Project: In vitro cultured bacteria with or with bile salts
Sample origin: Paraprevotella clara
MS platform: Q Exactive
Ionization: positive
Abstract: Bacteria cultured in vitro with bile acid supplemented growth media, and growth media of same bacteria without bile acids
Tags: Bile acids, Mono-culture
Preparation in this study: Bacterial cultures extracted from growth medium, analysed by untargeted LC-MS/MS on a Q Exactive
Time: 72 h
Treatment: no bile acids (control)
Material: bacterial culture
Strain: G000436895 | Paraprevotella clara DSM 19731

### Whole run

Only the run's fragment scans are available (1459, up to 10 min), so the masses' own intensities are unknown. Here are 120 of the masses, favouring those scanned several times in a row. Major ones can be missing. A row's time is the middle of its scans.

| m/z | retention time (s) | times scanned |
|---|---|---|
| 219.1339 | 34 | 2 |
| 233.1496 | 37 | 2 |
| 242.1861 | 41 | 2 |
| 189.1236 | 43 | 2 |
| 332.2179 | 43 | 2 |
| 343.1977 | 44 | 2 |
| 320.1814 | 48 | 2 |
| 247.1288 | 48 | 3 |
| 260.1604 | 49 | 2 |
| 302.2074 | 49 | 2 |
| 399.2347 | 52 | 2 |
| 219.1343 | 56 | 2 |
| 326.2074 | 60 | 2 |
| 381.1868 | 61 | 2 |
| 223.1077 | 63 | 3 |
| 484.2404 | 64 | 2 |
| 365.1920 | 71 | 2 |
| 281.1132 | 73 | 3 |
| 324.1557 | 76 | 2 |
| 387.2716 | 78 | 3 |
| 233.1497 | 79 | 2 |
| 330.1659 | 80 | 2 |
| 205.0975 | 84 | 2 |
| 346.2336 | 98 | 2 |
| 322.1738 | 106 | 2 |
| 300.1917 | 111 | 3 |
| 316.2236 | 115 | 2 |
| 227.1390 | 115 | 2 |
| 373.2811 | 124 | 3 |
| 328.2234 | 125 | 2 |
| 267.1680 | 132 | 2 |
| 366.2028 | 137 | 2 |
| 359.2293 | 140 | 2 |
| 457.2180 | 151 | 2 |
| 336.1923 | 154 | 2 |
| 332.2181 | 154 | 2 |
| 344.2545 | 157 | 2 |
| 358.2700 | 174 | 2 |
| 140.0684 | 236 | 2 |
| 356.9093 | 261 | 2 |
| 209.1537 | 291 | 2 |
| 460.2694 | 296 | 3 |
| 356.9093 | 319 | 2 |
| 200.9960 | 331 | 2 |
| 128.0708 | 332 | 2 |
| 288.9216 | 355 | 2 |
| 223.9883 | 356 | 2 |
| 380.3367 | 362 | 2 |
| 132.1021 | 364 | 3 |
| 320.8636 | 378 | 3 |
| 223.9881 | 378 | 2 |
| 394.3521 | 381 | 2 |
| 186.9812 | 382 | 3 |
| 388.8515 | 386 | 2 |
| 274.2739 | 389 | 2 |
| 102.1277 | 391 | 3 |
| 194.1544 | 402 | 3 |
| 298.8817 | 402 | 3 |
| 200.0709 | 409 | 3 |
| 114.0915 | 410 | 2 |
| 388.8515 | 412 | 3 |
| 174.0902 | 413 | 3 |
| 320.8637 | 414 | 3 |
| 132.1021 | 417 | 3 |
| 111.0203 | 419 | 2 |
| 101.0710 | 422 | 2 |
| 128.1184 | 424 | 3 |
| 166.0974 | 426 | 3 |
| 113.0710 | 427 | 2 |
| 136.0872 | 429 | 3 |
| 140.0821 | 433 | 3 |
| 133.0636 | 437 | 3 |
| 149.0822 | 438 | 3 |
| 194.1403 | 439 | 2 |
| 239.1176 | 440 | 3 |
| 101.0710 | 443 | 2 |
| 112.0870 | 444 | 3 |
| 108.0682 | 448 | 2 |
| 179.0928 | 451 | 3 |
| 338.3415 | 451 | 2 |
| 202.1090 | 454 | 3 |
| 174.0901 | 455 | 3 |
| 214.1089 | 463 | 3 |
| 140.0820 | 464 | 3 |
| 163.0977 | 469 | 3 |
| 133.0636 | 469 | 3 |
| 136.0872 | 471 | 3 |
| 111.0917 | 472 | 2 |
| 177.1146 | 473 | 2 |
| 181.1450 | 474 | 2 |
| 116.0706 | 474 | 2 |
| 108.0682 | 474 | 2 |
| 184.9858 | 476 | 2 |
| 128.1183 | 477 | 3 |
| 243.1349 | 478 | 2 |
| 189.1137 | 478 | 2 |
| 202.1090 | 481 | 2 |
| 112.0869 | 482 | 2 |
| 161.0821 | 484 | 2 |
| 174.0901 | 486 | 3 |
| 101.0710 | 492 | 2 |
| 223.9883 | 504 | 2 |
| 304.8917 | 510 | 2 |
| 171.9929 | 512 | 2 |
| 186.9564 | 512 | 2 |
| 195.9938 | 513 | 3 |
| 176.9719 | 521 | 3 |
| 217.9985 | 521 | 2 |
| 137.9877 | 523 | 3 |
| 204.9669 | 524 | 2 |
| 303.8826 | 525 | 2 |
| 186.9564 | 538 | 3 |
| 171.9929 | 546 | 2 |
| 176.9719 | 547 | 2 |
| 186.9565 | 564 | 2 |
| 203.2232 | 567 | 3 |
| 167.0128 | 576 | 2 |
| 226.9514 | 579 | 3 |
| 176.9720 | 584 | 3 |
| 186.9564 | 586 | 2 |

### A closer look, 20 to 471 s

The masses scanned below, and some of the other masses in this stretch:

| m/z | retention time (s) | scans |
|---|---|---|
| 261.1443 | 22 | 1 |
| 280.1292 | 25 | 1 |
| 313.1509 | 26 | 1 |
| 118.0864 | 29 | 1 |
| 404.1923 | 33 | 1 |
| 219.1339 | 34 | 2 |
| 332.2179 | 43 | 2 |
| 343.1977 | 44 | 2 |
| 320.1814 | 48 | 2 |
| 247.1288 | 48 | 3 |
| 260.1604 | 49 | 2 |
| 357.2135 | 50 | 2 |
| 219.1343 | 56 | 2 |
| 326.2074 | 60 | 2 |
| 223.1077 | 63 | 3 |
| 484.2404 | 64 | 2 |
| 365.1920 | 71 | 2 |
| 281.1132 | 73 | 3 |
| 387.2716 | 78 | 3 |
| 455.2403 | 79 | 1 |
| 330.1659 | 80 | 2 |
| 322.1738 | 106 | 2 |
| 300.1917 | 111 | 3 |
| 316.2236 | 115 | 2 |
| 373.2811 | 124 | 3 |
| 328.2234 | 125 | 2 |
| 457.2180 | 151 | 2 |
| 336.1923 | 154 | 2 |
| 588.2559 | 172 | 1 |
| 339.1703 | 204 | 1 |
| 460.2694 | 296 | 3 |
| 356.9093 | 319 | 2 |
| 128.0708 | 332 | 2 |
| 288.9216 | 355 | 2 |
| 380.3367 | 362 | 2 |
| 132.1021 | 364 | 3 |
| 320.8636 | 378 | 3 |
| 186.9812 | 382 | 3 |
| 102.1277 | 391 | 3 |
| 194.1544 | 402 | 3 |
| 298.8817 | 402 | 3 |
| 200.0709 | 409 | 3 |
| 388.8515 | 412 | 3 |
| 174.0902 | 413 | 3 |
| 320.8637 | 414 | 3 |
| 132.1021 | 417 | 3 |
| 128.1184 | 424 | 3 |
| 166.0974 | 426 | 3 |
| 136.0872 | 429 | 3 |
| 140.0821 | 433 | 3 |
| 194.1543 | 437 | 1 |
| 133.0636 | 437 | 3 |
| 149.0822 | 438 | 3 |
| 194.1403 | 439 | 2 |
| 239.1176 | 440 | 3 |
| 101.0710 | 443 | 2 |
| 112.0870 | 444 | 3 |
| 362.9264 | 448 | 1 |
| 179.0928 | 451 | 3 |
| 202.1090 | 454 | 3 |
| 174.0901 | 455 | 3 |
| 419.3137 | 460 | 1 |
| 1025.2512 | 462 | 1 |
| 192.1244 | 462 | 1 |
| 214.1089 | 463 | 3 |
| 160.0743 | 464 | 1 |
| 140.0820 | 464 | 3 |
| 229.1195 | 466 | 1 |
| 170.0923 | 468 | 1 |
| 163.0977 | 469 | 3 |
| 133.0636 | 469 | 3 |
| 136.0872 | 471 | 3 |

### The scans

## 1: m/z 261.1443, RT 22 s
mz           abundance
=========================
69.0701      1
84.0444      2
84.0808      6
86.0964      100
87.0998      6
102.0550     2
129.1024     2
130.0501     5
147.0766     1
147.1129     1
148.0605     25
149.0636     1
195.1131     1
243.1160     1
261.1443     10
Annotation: Neutral formula C11H20N2O5 ([M+H]+); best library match Leu-Glu, SMILES CC(C)CC(N)C(=O)NC(CCC(=O)O)C(=O)O. The spectrum does not separate it from Isoleucylglutamate (CCC(C)C(N)C(=O)NC(CCC(=O)O)C(=O)O).
Annotated peaks: 261.1443 = C11H21N2O5+ (precursor); 148.0605 = C5H10NO4+; 147.1129 = C6H15N2O2+; 147.0766 = C5H11N2O3+; 130.0501 = C5H8NO3+; 129.1024 = C6H13N2O+; 102.0550 = C4H8NO2+; 86.0964 = C5H12N+; 84.0808 = C5H10N+; 84.0444 = C4H6NO+; 69.0701 = C5H9+

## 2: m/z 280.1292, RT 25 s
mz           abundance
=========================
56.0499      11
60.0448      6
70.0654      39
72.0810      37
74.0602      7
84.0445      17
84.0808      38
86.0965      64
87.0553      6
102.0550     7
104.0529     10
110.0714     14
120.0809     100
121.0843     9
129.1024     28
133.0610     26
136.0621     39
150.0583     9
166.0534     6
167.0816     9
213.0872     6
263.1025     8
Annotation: [M+H]+ of C13H17N3O4; a weak lead is Phe-Asn, NC(=O)CC(NC(=O)C(N)Cc1ccccc1)C(=O)O or something close to it. Class: Carboxylic acids and derivatives.
Annotated peaks: 263.1025 = C13H15N2O4+; 213.0872 = C9H13N2O4+; 167.0816 = C8H11N2O2+; 133.0610 = C4H9N2O3+; 129.1024 = C6H13N2O+; 120.0809 = C8H10N+; 110.0714 = C5H8N3+; 102.0550 = C4H8NO2+; 87.0553 = C3H7N2O+; 86.0965 = C5H12N+; 84.0808 = C5H10N+; 84.0445 = C4H6NO+; 74.0602 = C3H8NO+; 72.0810 = C4H10N+; 70.0654 = C4H8N+; 60.0448 = C2H6NO+; 56.0499 = C3H6N+

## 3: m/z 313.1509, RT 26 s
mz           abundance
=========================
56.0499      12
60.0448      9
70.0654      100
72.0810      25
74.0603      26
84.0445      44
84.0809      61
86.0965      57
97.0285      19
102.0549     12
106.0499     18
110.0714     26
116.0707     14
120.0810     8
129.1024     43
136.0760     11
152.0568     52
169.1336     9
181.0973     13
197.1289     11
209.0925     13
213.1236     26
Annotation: Tentative composition C13H21N4O5+. This spectrum alone may not be enough to confirm it.
Annotated peaks: 213.1236 = C10H17N2O3+; 209.0925 = C10H13N2O3+; 197.1289 = C10H17N2O2+; 181.0973 = C9H13N2O2+; 169.1336 = C9H17N2O+; 136.0760 = C8H10NO+; 129.1024 = C6H13N2O+; 120.0810 = C8H10N+; 116.0707 = C5H10NO2+; 110.0714 = C5H8N3+; 106.0499 = C3H8NO3+; 102.0549 = C4H8NO2+; 97.0285 = C5H5O2+; 86.0965 = C5H12N+; 84.0809 = C5H10N+; 84.0445 = C4H6NO+; 74.0603 = C3H8NO+; 72.0810 = C4H10N+; 70.0654 = C4H8N+; 60.0448 = C2H6NO+; 56.0499 = C3H6N+

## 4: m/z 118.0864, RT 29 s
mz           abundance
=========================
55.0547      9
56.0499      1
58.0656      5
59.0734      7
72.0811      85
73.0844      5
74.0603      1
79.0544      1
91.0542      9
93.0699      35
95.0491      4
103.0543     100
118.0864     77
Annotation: The ion is C5H12NO2+.

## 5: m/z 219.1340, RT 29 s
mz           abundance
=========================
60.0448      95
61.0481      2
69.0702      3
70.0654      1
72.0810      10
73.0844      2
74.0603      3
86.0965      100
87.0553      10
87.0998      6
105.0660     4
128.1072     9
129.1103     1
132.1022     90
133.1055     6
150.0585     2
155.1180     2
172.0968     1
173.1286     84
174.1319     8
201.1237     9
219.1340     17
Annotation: Putatively Serylleucine (C9H18N2O4, [M+H]+): OCC(N)C(=O)NC(CC(C)C)C(=O)O Could also be Ser-Ile (CCC(C)C(NC(=O)C(N)CO)C(=O)O). Compound class: Organic acids and derivatives > Carboxylic acids and derivatives.
Annotated peaks: 219.1340 = C9H19N2O4+ (precursor); 201.1237 = C9H17N2O3+; 173.1286 = C8H17N2O2+; 172.0968 = C8H14NO3+; 155.1180 = C8H15N2O+; 132.1022 = C6H14NO2+; 128.1072 = C7H14NO+; 105.0660 = C3H9N2O2+; 87.0553 = C3H7N2O+; 86.0965 = C5H12N+; 74.0603 = C3H8NO+; 72.0810 = C4H10N+; 70.0654 = C4H8N+; 69.0702 = C5H9+; 60.0448 = C2H6NO+

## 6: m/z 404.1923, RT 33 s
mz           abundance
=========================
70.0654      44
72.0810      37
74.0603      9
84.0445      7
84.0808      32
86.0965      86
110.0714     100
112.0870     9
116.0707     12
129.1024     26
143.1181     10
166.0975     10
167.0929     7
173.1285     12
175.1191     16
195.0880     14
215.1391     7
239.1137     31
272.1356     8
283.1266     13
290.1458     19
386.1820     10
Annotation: [M+H]+ of C19H25N5O5; a weak lead is CC(O)C(NC(=O)C(N)Cc1cnc[nH]1)C(=O)NC(Cc1ccccc1)C(=O)O or something close to it. Class: Polypeptides. A better scan would help confirm this.
Annotated peaks: 386.1820 = C19H24N5O4+; 290.1458 = C10H20N5O5+; 272.1356 = C10H18N5O4+; 239.1137 = C10H15N4O3+; 215.1391 = C10H19N2O3+; 195.0880 = C8H11N4O2+; 175.1191 = C6H15N4O2+; 173.1285 = C8H17N2O2+; 167.0929 = C7H11N4O+; 166.0975 = C8H12N3O+; 143.1181 = C7H15N2O+; 129.1024 = C6H13N2O+; 116.0707 = C5H10NO2+; 112.0870 = C5H10N3+; 110.0714 = C5H8N3+; 86.0965 = C5H12N+; 84.0808 = C5H10N+; 84.0445 = C4H6NO+; 74.0603 = C3H8NO+; 72.0810 = C4H10N+; 70.0654 = C4H8N+

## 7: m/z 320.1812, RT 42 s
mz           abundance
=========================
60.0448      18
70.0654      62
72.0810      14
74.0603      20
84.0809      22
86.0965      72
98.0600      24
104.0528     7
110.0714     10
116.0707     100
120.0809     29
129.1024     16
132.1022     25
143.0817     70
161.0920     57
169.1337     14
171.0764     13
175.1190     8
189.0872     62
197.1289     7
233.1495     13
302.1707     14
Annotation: Likely formula C13H25N3O6 ([M+H]+, ion C13H26N3O6+). Class: Carboxylic acids and derivatives.
Candidates for C13H25N3O6 [M+H]+, with the chance of each: Ser-Thr-Ile, CCC(C)C(NC(=O)C(NC(=O)C(N)CO)C(C)O)C(=O)O: 11%; Ser-Thr-Leu, CC(C)CC(NC(=O)C(NC(=O)C(N)CO)C(C)O)C(=O)O: 9%; something else: 80%
Annotated peaks: 302.1707 = C13H24N3O5+; 233.1495 = C10H21N2O4+; 197.1289 = C10H17N2O2+; 189.0872 = C7H13N2O4+; 171.0764 = C7H11N2O3+; 169.1337 = C9H17N2O+; 161.0920 = C6H13N2O3+; 143.0817 = C6H11N2O2+; 132.1022 = C6H14NO2+; 129.1024 = C6H13N2O+; 120.0809 = C8H10N+; 116.0707 = C5H10NO2+; 110.0714 = C5H8N3+; 98.0600 = C5H8NO+; 86.0965 = C5H12N+; 84.0809 = C5H10N+; 74.0603 = C3H8NO+; 72.0810 = C4H10N+; 70.0654 = C4H8N+; 60.0448 = C2H6NO+

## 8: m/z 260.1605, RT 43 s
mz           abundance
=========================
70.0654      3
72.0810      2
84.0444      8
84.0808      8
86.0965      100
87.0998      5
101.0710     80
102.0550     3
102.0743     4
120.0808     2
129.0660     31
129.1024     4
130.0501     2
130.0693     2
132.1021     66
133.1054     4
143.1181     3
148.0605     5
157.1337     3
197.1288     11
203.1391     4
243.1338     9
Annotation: Likely formula C11H21N3O4 ([M+H]+, ion C11H22N3O4+).
Annotated peaks: 243.1338 = C11H19N2O4+; 203.1391 = C9H19N2O3+; 197.1288 = C10H17N2O2+; 148.0605 = C5H10NO4+; 132.1021 = C6H14NO2+; 129.0660 = C5H9N2O2+; 101.0710 = C4H9N2O+; 86.0965 = C5H12N+; 84.0808 = C5H10N+; 84.0444 = C4H6NO+

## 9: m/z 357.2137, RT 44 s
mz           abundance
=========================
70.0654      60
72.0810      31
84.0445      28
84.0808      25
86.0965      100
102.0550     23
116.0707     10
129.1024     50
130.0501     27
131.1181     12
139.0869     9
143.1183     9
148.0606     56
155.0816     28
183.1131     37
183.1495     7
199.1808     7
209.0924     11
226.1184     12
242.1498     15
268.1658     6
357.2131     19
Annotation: Likely formula C16H28N4O5 ([M+H]+, ion C16H29N4O5+).
Annotated peaks: 357.2131 = C16H29N4O5+ (precursor); 268.1658 = C13H22N3O3+; 242.1498 = C11H20N3O3+; 226.1184 = C10H16N3O3+; 209.0924 = C10H13N2O3+; 199.1808 = C11H23N2O+; 183.1495 = C10H19N2O+; 183.1131 = C9H15N2O2+; 155.0816 = C7H11N2O2+; 148.0606 = C5H10NO4+; 143.1183 = C7H15N2O+; 139.0869 = C7H11N2O+; 131.1181 = C6H15N2O+; 130.0501 = C5H8NO3+; 129.1024 = C6H13N2O+; 116.0707 = C5H10NO2+; 102.0550 = C4H8NO2+; 86.0965 = C5H12N+; 84.0808 = C5H10N+; 84.0445 = C4H6NO+; 72.0810 = C4H10N+; 70.0654 = C4H8N+

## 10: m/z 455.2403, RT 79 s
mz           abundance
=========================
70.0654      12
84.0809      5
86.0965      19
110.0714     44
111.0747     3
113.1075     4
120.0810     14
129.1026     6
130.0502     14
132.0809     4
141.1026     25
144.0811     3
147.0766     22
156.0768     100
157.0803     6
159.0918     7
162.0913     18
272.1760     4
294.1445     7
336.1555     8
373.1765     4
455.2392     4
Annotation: Likely formula C23H30N6O4 ([M+H]+, ion C23H31N6O4+). Class: Polypeptides.
Candidates for C23H30N6O4 [M+H]+, with the chance of each: CCC(C)C(N)C(=O)NC(Cc1c[nH]c2ccccc12)C(=O)NC(Cc1cnc[nH]1)C(=O)O: 7%; CC(C)CC(N)C(=O)NC(Cc1c[nH]c2ccccc12)C(=O)NC(Cc1cnc[nH]1)C(=O)O: 4%; something else: 89%
Annotated peaks: 455.2392 = C23H31N6O4+ (precursor); 294.1445 = C14H20N3O4+; 272.1760 = C16H22N3O+; 162.0913 = C10H12NO+; 159.0918 = C10H11N2+; 156.0768 = C6H10N3O2+; 147.0766 = C5H11N2O3+; 141.1026 = C7H13N2O+; 130.0502 = C5H8NO3+; 129.1026 = C6H13N2O+; 120.0810 = C8H10N+; 110.0714 = C5H8N3+; 86.0965 = C5H12N+; 84.0809 = C5H10N+; 70.0654 = C4H8N+

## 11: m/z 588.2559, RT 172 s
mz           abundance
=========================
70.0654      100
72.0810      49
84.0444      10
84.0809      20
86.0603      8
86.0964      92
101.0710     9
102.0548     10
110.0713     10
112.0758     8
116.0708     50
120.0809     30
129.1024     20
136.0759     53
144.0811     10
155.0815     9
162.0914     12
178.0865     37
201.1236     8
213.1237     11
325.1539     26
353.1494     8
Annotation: Fragments with one fitting formula: 155.0815 C7H11N2O2+, 144.0811 C10H10N+, 136.0759 C8H10NO+, 129.1024 C6H13N2O+, 120.0809 C8H10N+, 116.0708 C5H10NO2+, 112.0758 C6H10NO+, 110.0713 C5H8N3+, 102.0548 C4H8NO2+, 101.0710 C4H9N2O+, 86.0964 C5H12N+, 86.0603 C4H8NO+, 84.0809 C5H10N+, 84.0444 C4H6NO+, 72.0810 C4H10N+, 70.0654 C4H8N+. No formula scored well. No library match.

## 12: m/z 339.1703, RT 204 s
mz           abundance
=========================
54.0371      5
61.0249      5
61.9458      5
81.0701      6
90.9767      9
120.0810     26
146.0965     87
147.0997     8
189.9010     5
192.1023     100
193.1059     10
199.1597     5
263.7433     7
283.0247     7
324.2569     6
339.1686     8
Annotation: Candidate ion formulas, none certain: C20H23N2O3+ 0.77. If right, neutral C20H22N2O3, [M+H]+. Under C20H23N2O3+: assigned product ions: 192.1023 C11H14NO2+, 146.0965 C10H12N+, 120.0810 C8H10N+, 81.0701 C6H9+. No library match.

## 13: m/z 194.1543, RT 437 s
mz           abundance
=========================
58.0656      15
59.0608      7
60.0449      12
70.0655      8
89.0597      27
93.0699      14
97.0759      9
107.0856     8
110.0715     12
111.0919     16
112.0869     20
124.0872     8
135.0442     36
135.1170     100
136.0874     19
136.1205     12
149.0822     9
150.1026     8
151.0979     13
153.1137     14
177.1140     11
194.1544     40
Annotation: Tentative composition C12H20NO+. This spectrum alone may not be enough to confirm it.

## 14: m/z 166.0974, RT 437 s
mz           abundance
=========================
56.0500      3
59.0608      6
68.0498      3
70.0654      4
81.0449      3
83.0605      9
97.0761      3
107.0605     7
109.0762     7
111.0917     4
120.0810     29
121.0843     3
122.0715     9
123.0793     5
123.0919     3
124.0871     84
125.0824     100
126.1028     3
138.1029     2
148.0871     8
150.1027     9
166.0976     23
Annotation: Likely formula C8H11N3O ([M+H]+, ion C8H12N3O+).

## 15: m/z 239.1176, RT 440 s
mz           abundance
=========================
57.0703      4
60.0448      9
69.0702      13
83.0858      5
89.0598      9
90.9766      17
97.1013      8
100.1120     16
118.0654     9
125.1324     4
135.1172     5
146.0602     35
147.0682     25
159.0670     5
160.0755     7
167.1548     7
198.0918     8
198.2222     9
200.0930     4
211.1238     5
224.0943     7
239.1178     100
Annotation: Likely formula C15H14N2O ([M+H]+, ion C15H15N2O+). A better scan would help confirm this.
Annotated peaks: 239.1178 = C15H15N2O+ (precursor); 224.0943 = C14H12N2O+•; 211.1238 = C14H15N2+; 198.0918 = C13H12NO+; 160.0755 = C10H10NO+; 159.0670 = C10H9NO+•; 147.0682 = C9H9NO+•; 146.0602 = C9H8NO+; 118.0654 = C8H8N+; 69.0702 = C5H9+; 60.0448 = C2H6NO+; 57.0703 = C4H9+

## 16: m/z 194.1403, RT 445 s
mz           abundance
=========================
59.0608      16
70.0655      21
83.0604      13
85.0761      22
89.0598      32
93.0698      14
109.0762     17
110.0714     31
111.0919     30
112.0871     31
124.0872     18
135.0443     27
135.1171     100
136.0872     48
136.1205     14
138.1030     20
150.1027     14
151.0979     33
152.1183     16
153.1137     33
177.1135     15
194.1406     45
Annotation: Tentative composition C9H16N5+. A better scan would help confirm this.
Annotated peaks: 194.1406 = C9H16N5+ (precursor); 153.1137 = C7H13N4+; 152.1183 = C8H14N3+; 151.0979 = C7H11N4+; 150.1027 = C8H12N3+; 138.1030 = C7H12N3+; 136.0872 = C7H10N3+; 124.0872 = C6H10N3+; 112.0871 = C5H10N3+; 111.0919 = C6H11N2+; 110.0714 = C5H8N3+; 109.0762 = C6H9N2+; 85.0761 = C4H9N2+; 83.0604 = C4H7N2+; 70.0655 = C4H8N+; 59.0608 = C2H7N2+

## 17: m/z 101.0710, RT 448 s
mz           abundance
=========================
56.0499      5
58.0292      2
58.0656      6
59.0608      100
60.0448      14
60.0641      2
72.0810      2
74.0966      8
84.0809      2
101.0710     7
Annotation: Likely formula C4H8N2O ([M+H]+, ion C4H9N2O+).
Annotated peaks: 101.0710 = C4H9N2O+ (precursor); 60.0448 = C2H6NO+; 59.0608 = C2H7N2+; 58.0656 = C3H8N+; 56.0499 = C3H6N+

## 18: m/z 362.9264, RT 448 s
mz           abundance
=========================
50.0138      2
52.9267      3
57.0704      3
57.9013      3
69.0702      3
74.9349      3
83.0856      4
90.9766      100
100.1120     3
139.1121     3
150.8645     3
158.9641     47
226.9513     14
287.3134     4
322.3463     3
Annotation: Reads as salt cluster ion.

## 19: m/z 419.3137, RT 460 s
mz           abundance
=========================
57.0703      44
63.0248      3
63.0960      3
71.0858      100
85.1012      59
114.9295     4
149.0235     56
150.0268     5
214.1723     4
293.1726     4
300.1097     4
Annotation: Fragments with one fitting formula: 85.1012 C6H13+, 71.0858 C5H11+, 57.0703 C4H9+. Candidate ion formulas, none certain: C24H44NaO4+ 0.15. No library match.

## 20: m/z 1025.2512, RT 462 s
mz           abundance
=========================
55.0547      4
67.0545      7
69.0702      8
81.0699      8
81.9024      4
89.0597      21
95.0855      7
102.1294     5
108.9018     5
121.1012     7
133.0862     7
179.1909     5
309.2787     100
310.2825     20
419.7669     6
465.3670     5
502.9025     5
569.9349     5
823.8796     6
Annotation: Fragments with one fitting formula: 133.0862 C6H13O3+, 121.1012 C9H13+, 95.0855 C7H11+, 89.0597 C4H9O2+, 81.0699 C6H9+, 69.0702 C5H9+, 67.0545 C5H7+. No formula scored well. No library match.

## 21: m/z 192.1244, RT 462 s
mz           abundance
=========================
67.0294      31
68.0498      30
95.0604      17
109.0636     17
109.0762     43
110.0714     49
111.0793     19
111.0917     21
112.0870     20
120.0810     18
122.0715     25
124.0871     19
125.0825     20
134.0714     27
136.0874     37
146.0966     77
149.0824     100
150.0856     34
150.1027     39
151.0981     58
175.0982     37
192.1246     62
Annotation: Tentative composition C9H14N5+.
Annotated peaks: 192.1246 = C9H14N5+ (precursor); 175.0982 = C9H11N4+; 151.0981 = C7H11N4+; 150.1027 = C8H12N3+; 149.0824 = C7H9N4+; 136.0874 = C7H10N3+; 134.0714 = C7H8N3+; 125.0825 = C5H9N4+; 124.0871 = C6H10N3+; 122.0715 = C6H8N3+; 112.0870 = C5H10N3+; 111.0917 = C6H11N2+; 110.0714 = C5H8N3+; 109.0762 = C6H9N2+; 109.0636 = C5H7N3+•; 95.0604 = C5H7N2+; 68.0498 = C4H6N+; 67.0294 = C3H3N2+

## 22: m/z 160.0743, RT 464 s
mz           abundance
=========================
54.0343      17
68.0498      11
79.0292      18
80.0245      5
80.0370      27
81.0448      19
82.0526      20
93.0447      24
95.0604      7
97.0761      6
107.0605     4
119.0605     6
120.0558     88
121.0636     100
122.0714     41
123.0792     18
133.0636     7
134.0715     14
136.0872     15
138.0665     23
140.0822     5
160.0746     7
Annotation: Fragments with one fitting formula: 120.0558 C6H6N3+, 119.0605 C7H7N2+, 97.0761 C5H9N2+, 93.0447 C5H5N2+, 68.0498 C4H6N+, 54.0343 C3H4N+. No formula scored well. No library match.

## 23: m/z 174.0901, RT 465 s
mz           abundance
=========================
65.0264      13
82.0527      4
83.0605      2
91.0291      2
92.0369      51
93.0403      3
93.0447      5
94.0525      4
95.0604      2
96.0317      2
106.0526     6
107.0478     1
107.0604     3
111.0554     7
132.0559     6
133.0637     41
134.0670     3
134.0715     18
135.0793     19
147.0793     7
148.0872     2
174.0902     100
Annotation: Mass differences fit HCN to 147.0793. Fragments with one fitting formula: 134.0715 C7H8N3+, 132.0559 C7H6N3+, 107.0604 C6H7N2+. No formula scored well. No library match.

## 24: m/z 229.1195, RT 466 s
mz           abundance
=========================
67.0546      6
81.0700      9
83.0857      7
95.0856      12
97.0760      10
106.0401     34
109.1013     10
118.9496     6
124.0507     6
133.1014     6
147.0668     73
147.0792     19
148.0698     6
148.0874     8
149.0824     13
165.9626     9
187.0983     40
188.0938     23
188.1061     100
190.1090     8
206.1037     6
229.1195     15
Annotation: Tentative composition C11H13N6+. This spectrum alone may not be enough to confirm it.
Annotated peaks: 229.1195 = C11H13N6+ (precursor); 188.1061 = C10H12N4+•; 188.0938 = C9H10N5+; 187.0983 = C10H11N4+; 149.0824 = C7H9N4+; 148.0874 = C8H10N3+; 147.0792 = C8H9N3+•; 147.0668 = C7H7N4+; 106.0401 = C5H4N3+; 97.0760 = C5H9N2+; 95.0856 = C7H11+; 81.0700 = C6H9+; 67.0546 = C5H7+

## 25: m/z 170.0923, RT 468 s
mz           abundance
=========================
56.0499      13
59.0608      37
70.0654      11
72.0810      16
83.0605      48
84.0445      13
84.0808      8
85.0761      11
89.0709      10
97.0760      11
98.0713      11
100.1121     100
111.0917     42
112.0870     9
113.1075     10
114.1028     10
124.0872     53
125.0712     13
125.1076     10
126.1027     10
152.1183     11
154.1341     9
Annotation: Likely formula C7H11N3O2 ([M+H]+, ion C7H12N3O2+).
Candidates, with the chance of each: 1-Methyl-L-histidine, Cn1cnc(CC(N)C(=O)O)c1 as [M+H]+: 6%; 3-methylhistidine, C[n+]1c[nH]cc1CC(N)C(=O)O as [M+H]+: 6%; 2-(1H-imidazol-5-ylmethylamino)propanoic acid, CC(NCc1cnc[nH]1)C(=O)O as [M+H]+: 4%; something else: 84%
Annotated peaks: 126.1027 = C6H12N3+; 125.0712 = C6H9N2O+; 124.0872 = C6H10N3+; 114.1028 = C5H12N3+; 112.0870 = C5H10N3+; 111.0917 = C6H11N2+; 98.0713 = C4H8N3+; 97.0760 = C5H9N2+; 89.0709 = C3H9N2O+; 85.0761 = C4H9N2+; 84.0808 = C5H10N+; 84.0445 = C4H6NO+; 83.0605 = C4H7N2+; 72.0810 = C4H10N+; 70.0654 = C4H8N+; 59.0608 = C2H7N2+; 56.0499 = C3H6N+

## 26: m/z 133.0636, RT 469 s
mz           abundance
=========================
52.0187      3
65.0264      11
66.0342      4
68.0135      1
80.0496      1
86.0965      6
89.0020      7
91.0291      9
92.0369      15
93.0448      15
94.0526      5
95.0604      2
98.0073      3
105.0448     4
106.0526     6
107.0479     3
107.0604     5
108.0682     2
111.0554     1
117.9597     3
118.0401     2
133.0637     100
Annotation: Mass differences fit HCN to 106.0526. Fragments with one fitting formula: 118.0401 C6H4N3+, 105.0448 C6H5N2+, 93.0448 C5H5N2+, 91.0291 C5H3N2+, 86.0965 C5H12N+, 66.0342 C4H4N+. No formula scored well. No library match.

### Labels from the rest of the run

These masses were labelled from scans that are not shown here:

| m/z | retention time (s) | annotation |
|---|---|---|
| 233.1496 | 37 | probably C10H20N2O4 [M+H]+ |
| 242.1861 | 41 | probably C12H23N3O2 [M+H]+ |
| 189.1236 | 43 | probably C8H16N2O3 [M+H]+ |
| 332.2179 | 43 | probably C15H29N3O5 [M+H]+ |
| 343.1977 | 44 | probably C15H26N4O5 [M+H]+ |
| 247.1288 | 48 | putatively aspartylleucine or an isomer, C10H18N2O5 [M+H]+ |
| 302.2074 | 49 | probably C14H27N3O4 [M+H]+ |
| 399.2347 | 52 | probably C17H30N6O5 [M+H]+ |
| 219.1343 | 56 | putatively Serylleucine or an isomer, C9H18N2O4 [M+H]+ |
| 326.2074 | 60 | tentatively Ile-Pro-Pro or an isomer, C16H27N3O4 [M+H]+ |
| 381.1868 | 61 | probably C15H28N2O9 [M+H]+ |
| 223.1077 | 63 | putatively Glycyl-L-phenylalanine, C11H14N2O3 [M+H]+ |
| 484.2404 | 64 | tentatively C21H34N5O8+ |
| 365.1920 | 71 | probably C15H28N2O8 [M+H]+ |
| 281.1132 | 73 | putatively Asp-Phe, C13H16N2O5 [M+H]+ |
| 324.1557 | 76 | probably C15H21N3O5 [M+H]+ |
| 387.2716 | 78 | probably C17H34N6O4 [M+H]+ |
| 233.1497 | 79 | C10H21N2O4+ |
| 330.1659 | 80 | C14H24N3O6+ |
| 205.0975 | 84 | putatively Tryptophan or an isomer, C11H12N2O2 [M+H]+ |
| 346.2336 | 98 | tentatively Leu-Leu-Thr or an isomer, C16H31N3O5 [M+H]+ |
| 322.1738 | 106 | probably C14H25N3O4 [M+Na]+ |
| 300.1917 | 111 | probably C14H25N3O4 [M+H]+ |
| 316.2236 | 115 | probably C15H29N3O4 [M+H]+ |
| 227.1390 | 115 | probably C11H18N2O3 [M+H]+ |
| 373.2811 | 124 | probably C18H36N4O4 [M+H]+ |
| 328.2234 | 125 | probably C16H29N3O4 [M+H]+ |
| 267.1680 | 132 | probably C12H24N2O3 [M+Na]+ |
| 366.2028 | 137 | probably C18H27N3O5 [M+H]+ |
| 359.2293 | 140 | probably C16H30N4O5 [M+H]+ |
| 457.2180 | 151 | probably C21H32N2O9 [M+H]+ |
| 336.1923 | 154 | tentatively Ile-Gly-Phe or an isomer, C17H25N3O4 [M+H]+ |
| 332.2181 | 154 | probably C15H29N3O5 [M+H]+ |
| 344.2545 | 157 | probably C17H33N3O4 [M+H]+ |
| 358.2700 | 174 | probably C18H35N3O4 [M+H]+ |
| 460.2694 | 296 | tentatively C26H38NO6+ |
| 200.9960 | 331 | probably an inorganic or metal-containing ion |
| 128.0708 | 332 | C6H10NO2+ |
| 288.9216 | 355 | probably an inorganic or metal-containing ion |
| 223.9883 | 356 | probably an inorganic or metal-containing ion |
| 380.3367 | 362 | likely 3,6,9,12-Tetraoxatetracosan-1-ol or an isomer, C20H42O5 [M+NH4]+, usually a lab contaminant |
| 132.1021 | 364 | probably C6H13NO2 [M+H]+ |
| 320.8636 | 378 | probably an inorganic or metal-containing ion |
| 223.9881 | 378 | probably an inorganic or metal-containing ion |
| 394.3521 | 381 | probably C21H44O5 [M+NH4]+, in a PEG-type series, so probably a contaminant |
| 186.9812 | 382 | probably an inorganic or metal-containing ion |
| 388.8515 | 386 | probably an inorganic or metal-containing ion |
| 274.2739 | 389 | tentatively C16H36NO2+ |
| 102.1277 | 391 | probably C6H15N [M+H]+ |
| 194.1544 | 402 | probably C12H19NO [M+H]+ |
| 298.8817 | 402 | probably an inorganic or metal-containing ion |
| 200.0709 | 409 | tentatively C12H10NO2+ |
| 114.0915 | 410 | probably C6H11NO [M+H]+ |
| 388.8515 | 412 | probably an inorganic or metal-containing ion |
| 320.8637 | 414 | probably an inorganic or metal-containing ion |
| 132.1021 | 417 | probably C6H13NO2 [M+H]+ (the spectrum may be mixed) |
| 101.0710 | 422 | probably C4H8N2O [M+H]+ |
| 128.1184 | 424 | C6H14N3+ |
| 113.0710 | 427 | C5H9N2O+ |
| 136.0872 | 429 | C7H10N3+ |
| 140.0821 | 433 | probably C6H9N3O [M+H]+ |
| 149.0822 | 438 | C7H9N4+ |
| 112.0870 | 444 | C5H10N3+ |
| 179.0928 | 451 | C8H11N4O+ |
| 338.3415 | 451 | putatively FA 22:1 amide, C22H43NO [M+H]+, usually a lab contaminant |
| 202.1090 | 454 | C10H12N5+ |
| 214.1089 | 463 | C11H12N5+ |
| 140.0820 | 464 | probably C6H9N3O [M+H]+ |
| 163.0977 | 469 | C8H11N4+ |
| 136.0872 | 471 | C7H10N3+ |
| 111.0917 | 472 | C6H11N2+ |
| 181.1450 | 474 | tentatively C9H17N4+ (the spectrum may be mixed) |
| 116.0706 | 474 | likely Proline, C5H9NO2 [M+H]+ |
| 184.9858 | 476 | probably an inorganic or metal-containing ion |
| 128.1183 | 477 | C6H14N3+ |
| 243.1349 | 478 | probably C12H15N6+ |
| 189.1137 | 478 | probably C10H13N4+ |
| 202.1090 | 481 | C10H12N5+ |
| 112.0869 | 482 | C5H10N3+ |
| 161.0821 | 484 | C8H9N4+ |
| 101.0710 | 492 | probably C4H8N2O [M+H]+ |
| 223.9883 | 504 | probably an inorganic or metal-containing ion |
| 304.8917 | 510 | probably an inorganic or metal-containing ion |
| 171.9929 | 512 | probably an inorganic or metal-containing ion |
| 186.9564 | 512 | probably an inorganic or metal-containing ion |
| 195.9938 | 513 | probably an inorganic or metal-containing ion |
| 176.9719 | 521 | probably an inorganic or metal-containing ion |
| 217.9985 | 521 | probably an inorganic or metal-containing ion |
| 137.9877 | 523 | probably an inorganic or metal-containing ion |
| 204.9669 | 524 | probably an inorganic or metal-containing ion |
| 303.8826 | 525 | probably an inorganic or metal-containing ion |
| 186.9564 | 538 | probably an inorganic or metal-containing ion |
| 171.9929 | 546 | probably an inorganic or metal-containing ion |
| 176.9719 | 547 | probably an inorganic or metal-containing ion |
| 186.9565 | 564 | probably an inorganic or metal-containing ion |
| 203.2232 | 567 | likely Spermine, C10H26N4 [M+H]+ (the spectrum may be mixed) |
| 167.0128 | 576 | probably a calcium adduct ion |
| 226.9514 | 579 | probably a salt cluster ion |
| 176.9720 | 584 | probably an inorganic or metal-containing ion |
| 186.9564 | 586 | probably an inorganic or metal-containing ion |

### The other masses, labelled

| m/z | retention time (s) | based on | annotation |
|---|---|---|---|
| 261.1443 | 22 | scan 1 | putatively Leu-Glu or an isomer, C11H20N2O5 [M+H]+ |
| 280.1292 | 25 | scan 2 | tentatively Phe-Asn or an isomer, C13H17N3O4 [M+H]+ |
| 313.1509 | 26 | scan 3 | tentatively C13H21N4O5+ |
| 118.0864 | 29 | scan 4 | probably C5H12NO2+ |
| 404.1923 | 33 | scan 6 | tentatively CC(O)C(NC(=O)C(N)Cc1cnc[nH]1)C(=O)NC(Cc1ccccc1)C(=O)O or an isomer, C19H25N5O5 [M+H]+ |
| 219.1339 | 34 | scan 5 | putatively Serylleucine or an isomer, C9H18N2O4 [M+H]+ |
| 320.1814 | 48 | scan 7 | probably C13H25N3O6 [M+H]+ |
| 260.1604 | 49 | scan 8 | probably C11H21N3O4 [M+H]+ |
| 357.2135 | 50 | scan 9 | probably C16H28N4O5 [M+H]+ |
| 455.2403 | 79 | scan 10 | probably C23H30N6O4 [M+H]+ |
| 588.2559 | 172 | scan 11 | unknown |
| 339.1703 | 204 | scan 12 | unknown |
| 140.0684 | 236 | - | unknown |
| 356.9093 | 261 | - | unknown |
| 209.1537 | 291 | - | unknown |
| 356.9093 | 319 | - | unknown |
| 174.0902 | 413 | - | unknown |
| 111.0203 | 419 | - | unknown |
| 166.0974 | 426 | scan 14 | probably C8H11N3O [M+H]+ |
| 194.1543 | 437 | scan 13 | tentatively C12H20NO+ |
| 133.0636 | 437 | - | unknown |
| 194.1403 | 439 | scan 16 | tentatively C9H16N5+ |
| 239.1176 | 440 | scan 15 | probably C15H14N2O [M+H]+ |
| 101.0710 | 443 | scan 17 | probably C4H8N2O [M+H]+ |
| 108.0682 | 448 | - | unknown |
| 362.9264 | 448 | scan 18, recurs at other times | probably a salt cluster ion (perhaps background, or a peak's tail) |
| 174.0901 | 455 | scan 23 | unknown |
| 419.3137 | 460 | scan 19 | unknown |
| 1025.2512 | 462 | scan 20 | unknown |
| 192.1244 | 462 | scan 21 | tentatively C9H14N5+ |
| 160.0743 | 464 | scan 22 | unknown |
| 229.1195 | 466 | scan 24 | tentatively C11H13N6+ |
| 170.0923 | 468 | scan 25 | probably C7H11N3O2 [M+H]+ |
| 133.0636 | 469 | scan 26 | unknown |
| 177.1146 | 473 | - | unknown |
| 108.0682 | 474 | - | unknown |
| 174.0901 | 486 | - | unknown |